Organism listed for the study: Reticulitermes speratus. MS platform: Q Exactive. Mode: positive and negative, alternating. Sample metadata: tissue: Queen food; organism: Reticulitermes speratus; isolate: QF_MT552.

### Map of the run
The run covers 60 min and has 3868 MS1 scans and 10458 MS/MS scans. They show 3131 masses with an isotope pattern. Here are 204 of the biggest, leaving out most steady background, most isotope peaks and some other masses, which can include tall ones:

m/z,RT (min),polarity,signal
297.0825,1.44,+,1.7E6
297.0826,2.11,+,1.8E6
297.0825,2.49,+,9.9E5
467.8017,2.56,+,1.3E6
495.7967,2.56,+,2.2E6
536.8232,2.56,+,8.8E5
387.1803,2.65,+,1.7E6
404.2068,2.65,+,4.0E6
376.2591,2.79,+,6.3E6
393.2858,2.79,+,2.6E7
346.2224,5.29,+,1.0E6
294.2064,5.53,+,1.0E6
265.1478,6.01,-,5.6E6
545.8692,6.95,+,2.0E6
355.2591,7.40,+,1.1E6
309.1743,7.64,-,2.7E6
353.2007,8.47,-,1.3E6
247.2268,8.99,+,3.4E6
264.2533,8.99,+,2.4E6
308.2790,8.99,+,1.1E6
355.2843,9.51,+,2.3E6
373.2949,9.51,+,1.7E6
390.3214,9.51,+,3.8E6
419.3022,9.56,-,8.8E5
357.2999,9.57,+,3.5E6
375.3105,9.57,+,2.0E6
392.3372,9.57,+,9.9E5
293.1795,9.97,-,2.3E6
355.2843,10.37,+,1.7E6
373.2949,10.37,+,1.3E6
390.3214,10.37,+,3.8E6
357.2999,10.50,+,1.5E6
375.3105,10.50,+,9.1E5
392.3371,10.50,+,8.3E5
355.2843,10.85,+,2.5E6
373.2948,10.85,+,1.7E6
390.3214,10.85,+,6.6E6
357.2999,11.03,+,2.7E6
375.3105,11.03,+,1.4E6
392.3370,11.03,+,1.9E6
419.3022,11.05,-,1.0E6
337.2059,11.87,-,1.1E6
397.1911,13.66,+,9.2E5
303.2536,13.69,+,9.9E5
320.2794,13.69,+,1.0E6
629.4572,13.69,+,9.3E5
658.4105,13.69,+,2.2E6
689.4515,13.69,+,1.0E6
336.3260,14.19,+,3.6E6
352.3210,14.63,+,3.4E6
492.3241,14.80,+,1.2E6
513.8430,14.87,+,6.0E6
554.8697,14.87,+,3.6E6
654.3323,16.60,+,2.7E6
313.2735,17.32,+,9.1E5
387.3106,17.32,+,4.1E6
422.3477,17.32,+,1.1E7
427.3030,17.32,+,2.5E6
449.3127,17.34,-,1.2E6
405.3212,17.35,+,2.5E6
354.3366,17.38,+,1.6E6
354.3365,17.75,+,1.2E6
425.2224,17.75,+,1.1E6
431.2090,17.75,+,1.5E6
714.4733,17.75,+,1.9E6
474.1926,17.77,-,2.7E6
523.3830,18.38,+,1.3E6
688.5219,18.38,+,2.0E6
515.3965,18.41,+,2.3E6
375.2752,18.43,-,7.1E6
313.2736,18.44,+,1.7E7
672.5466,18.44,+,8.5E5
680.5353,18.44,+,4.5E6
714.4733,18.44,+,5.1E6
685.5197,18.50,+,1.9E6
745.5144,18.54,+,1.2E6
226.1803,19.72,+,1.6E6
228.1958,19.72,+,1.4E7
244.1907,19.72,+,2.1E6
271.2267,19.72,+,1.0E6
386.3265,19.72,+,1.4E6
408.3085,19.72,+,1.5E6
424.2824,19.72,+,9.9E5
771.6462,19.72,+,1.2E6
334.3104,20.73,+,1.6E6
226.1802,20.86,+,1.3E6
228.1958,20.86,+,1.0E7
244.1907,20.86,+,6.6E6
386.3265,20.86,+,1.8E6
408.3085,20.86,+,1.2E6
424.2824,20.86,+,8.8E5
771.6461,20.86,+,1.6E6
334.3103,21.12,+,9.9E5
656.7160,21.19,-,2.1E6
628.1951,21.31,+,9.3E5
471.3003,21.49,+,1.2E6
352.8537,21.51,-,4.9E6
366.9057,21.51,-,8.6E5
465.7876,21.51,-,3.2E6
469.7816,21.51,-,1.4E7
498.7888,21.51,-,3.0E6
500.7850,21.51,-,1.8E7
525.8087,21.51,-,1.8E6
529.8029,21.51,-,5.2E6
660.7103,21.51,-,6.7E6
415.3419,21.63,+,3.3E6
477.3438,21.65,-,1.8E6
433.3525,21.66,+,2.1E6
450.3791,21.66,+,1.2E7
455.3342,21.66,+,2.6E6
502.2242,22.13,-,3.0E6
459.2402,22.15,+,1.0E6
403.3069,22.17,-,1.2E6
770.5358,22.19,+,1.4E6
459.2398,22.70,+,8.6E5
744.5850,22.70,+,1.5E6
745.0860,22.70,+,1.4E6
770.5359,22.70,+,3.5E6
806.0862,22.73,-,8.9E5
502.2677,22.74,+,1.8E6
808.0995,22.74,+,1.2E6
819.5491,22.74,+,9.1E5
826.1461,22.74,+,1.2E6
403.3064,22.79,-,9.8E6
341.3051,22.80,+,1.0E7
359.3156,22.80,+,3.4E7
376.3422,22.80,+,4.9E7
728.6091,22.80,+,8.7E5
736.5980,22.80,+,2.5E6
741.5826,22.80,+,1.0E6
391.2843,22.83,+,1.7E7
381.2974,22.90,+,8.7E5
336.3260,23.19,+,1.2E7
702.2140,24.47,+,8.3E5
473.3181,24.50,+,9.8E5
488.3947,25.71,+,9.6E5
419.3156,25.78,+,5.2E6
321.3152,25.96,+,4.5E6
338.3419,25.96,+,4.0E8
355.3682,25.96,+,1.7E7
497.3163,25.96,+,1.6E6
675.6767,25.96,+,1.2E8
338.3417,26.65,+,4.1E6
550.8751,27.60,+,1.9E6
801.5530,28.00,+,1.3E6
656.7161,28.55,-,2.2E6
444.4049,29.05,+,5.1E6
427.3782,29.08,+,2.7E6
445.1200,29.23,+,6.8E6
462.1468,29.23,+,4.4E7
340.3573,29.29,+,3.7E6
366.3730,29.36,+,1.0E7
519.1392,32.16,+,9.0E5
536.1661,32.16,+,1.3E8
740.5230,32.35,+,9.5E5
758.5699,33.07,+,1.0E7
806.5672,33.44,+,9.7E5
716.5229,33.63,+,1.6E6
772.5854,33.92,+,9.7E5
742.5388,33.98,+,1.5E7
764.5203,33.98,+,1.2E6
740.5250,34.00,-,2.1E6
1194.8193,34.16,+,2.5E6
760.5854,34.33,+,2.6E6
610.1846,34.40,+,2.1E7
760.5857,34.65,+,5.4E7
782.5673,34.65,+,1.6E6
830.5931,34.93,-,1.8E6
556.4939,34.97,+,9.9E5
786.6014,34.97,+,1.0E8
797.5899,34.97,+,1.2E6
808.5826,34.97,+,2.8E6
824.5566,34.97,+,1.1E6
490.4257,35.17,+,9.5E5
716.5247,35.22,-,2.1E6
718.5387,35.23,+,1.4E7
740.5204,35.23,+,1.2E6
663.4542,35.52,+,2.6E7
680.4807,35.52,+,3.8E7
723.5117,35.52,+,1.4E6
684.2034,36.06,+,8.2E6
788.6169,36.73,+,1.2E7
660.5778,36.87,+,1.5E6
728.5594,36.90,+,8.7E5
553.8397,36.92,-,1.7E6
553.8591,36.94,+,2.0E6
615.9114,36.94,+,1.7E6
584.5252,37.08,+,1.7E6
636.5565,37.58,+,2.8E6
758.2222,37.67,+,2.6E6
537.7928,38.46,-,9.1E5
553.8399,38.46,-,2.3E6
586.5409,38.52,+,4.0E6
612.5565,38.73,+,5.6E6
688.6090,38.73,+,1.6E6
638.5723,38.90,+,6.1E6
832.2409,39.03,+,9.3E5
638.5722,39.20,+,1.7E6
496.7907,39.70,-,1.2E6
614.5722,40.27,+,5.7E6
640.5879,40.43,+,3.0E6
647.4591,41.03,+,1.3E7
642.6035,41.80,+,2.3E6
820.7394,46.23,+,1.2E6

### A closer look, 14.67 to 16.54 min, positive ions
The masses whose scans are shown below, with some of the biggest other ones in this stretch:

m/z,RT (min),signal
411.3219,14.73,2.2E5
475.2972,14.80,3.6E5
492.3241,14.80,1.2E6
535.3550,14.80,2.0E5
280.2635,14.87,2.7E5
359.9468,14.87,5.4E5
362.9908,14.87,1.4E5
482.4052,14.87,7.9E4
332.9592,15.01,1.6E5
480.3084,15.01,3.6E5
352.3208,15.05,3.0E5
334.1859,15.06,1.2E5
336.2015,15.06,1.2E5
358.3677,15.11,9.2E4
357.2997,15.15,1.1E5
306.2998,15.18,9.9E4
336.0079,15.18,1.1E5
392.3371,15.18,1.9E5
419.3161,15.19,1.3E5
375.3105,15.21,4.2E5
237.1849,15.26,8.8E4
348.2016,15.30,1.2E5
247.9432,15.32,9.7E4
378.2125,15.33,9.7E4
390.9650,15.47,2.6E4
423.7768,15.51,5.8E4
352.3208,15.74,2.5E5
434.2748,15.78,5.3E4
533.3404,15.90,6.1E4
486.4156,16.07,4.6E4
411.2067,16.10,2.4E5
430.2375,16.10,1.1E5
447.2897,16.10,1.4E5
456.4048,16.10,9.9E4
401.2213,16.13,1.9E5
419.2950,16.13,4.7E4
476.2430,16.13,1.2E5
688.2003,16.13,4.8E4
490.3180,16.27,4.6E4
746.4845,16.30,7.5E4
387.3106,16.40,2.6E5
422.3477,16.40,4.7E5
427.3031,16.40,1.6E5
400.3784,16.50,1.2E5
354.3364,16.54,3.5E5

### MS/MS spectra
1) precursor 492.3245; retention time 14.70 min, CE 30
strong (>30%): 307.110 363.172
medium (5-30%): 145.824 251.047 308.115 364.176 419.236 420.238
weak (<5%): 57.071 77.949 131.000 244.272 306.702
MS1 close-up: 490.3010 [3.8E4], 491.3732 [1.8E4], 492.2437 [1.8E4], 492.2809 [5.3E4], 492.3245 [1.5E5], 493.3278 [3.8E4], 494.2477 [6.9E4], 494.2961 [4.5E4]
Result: Fragment formulas: 419.236 C24H36O4P+, 307.110 C16H20O4P+, 251.047 C12H12O4P+. Composition C28H47NO4P+; not identified further.

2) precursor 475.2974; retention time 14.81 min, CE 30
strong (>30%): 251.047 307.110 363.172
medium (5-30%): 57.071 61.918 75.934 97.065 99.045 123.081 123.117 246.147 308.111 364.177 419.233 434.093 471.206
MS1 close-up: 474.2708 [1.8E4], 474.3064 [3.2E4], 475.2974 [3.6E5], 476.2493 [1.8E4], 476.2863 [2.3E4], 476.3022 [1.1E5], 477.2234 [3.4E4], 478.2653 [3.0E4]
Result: Ion C28H44O4P+, likely [M+H]+ of C28H43O4P; structure open. Estimated probability 0.87. Class: Organic phosphoric acids and derivatives.

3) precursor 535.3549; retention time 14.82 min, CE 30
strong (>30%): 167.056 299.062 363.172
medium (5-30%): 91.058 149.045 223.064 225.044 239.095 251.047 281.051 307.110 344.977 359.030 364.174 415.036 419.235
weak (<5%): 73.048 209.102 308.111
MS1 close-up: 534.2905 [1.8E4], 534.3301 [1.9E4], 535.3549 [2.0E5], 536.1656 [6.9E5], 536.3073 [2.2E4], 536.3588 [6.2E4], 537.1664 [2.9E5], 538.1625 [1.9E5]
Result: Likely siloxane background ion. Estimated probability 0.95.

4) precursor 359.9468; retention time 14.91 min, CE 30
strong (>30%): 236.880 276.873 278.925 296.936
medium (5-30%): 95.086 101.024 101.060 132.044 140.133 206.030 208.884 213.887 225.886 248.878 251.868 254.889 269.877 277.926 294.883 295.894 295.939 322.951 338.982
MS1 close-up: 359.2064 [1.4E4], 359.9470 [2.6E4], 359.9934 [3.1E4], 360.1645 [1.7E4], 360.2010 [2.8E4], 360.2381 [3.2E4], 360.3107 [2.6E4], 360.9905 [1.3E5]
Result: Likely inorganic or metal-containing ion. Estimated probability 0.80. The spectrum may be mixed.

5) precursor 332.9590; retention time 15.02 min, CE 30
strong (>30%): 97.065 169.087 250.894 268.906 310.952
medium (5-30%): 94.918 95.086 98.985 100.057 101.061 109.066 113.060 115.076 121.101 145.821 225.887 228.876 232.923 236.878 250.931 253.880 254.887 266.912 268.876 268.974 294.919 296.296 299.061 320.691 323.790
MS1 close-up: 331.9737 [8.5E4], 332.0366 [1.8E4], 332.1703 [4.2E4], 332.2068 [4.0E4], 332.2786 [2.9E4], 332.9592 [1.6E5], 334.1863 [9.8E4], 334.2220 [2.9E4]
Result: Likely inorganic or metal-containing ion. Estimated probability 0.80.

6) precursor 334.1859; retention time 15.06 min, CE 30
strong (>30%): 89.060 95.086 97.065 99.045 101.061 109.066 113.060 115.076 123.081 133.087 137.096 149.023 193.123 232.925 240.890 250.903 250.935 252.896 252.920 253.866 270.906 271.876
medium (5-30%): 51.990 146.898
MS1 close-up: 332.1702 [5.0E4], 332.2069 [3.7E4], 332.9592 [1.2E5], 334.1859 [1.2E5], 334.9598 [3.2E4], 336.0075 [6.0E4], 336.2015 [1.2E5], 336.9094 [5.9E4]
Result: No formula scored well. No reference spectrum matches.

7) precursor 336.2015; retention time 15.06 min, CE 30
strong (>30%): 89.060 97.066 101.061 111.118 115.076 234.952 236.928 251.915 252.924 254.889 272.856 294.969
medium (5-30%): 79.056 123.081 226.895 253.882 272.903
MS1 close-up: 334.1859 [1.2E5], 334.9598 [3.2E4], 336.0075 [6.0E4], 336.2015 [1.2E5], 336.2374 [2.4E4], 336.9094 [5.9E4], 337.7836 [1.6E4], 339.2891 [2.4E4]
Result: Ion formula probably C15H30NO7+. This ion alone may not settle the call. Much of the strong signal is not assigned to this ion. The spectrum may be mixed.

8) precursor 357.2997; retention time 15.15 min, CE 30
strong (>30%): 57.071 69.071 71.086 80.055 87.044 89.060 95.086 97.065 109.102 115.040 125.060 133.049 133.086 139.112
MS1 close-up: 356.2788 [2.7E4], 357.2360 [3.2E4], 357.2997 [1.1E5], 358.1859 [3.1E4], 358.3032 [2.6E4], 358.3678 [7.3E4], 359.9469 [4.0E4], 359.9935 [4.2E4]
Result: Ion formula probably C21H41O4+. Estimated probability 0.85.

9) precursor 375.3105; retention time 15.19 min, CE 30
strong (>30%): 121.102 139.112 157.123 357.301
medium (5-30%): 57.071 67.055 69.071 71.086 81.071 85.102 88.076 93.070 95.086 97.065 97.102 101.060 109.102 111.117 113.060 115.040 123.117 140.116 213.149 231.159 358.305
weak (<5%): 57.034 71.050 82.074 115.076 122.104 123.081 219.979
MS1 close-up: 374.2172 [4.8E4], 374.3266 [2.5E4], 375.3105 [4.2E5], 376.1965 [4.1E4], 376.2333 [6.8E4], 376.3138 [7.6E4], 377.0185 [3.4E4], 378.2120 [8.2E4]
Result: Ion C21H43O5+, likely [M+H]+ of C21H42O5; structure open. Estimated probability 0.80.

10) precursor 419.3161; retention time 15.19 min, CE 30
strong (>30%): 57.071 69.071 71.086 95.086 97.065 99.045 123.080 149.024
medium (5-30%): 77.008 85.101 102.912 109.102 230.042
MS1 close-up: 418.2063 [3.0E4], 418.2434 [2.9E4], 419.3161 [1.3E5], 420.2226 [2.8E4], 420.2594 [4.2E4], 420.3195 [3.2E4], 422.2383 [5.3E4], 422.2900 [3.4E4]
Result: Ion C26H43O4+, likely [M+H]+ of C26H42O4; structure open. Estimated probability 0.87.
Possible structures for C26H42O4 [M+H]+ (probability):
  Diisononyl phthalate, CC(C)CCCCCCOC(=O)c1ccccc1C(=O)OCCCCCCC(C)C (0.26)
  bis(3,7-dimethylocta-1,6-dien-3-yl) hexanedioate, C=CC(C)(CCC=C(C)C)OC(=O)CCCCC(=O)OC(C)(C=C)CCC=C(C)C (0.03)
  other (0.71)

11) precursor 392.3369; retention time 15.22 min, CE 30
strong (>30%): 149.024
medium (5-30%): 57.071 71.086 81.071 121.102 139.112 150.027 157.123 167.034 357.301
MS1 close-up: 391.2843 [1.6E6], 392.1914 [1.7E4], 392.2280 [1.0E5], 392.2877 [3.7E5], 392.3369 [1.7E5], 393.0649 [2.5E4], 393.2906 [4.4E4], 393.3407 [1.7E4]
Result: Ion formula probably C21H46NO5+. This ion alone may not settle the call. The spectrum may be mixed.

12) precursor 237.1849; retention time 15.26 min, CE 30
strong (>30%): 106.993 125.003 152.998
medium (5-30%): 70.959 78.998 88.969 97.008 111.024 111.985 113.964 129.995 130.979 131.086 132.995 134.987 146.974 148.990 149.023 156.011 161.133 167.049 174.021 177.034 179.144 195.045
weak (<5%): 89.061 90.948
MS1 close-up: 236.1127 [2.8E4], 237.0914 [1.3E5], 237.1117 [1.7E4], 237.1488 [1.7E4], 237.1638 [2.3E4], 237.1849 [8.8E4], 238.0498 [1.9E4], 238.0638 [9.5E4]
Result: Ion formula probably C15H25O2+. This spectrum alone may not be enough to confirm it. Much of the strong signal is not assigned to this ion. The spectrum may be mixed.

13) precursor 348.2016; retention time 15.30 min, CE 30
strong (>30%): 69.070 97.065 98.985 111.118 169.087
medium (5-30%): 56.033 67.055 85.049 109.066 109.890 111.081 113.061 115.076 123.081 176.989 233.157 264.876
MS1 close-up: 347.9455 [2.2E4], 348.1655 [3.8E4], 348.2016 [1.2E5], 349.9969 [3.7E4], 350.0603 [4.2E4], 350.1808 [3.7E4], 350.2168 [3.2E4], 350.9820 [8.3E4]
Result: Ion formula probably C16H30NO7+. This spectrum alone may not be enough to confirm it. Estimated probability 0.71.

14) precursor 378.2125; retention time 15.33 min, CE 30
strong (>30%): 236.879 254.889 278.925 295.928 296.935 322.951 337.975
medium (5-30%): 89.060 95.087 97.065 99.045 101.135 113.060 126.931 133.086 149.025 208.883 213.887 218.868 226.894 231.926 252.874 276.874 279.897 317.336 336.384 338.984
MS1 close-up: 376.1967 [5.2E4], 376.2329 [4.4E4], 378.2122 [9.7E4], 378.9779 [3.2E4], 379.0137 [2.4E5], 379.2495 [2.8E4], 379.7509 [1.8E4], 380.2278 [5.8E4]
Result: No formula scored well. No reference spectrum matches.

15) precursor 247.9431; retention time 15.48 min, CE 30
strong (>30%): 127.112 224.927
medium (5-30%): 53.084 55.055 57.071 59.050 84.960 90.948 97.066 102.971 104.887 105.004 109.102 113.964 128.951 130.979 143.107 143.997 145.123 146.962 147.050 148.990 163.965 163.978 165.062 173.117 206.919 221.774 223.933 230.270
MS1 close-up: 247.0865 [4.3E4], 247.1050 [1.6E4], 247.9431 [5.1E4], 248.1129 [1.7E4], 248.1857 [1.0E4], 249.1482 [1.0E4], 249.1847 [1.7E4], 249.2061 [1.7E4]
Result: Probably not a sample metabolite as such: iron adduct ion, FeC6H8O5S+. Estimated probability 0.69.

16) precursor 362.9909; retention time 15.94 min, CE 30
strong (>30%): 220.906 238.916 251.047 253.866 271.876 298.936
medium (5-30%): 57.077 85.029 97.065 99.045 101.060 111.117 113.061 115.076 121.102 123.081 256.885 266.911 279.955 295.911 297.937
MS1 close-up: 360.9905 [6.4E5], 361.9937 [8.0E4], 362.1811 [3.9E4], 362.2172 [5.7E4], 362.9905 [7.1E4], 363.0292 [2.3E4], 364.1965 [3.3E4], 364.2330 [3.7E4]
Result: No formula scored well. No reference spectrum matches. The spectrum may be mixed.

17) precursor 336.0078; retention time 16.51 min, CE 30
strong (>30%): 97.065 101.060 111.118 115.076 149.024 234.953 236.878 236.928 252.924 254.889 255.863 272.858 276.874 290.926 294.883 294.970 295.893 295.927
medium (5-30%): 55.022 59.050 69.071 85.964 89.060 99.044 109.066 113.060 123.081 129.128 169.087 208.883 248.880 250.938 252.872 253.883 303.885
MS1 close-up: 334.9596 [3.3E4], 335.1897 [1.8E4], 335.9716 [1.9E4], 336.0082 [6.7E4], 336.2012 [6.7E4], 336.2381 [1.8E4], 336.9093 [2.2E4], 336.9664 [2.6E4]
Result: Likely metal adduct ion. Estimated probability 0.54. The spectrum may be mixed.

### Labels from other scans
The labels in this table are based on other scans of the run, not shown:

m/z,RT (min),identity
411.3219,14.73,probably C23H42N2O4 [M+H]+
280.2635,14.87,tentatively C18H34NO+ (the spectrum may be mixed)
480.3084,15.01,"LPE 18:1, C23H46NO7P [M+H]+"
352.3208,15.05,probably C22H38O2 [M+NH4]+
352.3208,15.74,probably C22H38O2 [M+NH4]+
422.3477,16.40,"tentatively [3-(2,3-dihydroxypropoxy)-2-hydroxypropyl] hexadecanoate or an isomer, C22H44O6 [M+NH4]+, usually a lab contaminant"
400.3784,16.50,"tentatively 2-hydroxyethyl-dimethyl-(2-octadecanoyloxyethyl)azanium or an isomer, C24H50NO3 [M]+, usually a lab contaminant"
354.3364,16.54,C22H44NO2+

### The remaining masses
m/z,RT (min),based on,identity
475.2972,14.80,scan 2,probably C28H43O4P [M+H]+
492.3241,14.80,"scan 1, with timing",probably [M+NH4]+ of the molecule that gives 475.2972 (C28H43O4P)
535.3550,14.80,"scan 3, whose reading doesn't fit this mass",not assigned
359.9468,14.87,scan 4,probably an inorganic or metal-containing ion
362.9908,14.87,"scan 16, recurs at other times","not assigned (perhaps background, or a peak's tail)"
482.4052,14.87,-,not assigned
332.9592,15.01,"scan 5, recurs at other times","probably an inorganic or metal-containing ion (perhaps background, or a peak's tail)"
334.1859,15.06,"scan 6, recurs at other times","not assigned (perhaps background, or a peak's tail)"
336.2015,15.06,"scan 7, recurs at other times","tentatively C15H30NO7+ (the spectrum may be mixed) (perhaps background, or a peak's tail)"
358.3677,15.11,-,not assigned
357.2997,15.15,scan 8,tentatively C21H41O4+
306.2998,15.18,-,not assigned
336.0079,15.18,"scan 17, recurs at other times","probably a metal adduct ion (perhaps background, or a peak's tail)"
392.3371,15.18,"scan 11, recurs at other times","tentatively C21H46NO5+ (the spectrum may be mixed) (perhaps background, or a peak's tail)"
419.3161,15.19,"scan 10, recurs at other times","probably C26H42O4 [M+H]+ (perhaps background, or a peak's tail)"
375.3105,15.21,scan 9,probably C21H42O5 [M+H]+
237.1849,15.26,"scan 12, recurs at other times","tentatively C15H25O2+ (the spectrum may be mixed) (perhaps background, or a peak's tail)"
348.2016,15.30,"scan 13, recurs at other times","tentatively C16H30NO7+ (perhaps background, or a peak's tail)"
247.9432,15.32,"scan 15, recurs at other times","probably an iron adduct ion (perhaps background, or a peak's tail)"
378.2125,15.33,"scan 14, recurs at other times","not assigned (perhaps background, or a peak's tail)"
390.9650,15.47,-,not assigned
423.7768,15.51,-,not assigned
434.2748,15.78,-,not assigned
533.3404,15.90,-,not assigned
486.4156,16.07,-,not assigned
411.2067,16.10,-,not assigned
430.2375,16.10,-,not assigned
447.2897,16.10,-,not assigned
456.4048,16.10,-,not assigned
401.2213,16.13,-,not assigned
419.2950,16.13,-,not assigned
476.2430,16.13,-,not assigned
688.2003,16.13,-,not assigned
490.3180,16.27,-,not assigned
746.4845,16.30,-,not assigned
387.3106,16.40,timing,"probably [M+H-H2O]+ of the molecule that gives 422.3477 (C22H44O6), usually a lab contaminant"
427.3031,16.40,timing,"probably [M+Na]+ of the molecule that gives 422.3477 (C22H44O6), usually a lab contaminant"

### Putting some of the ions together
- At 14.80 min, 2 masses probably come from one molecule, C28H43O4P: 475.2972 [M+H]+ and 492.3241 [M+NH4]+.
- At 16.40 min, 3 masses probably come from one molecule, tentatively [3-(2,3-dihydroxypropoxy)-2-hydroxypropyl] hexadecanoate or an isomer (C22H44O6), usually a lab contaminant: 422.3477 [M+NH4]+, 427.3031 [M+Na]+ and 387.3106 [M+H-H2O]+.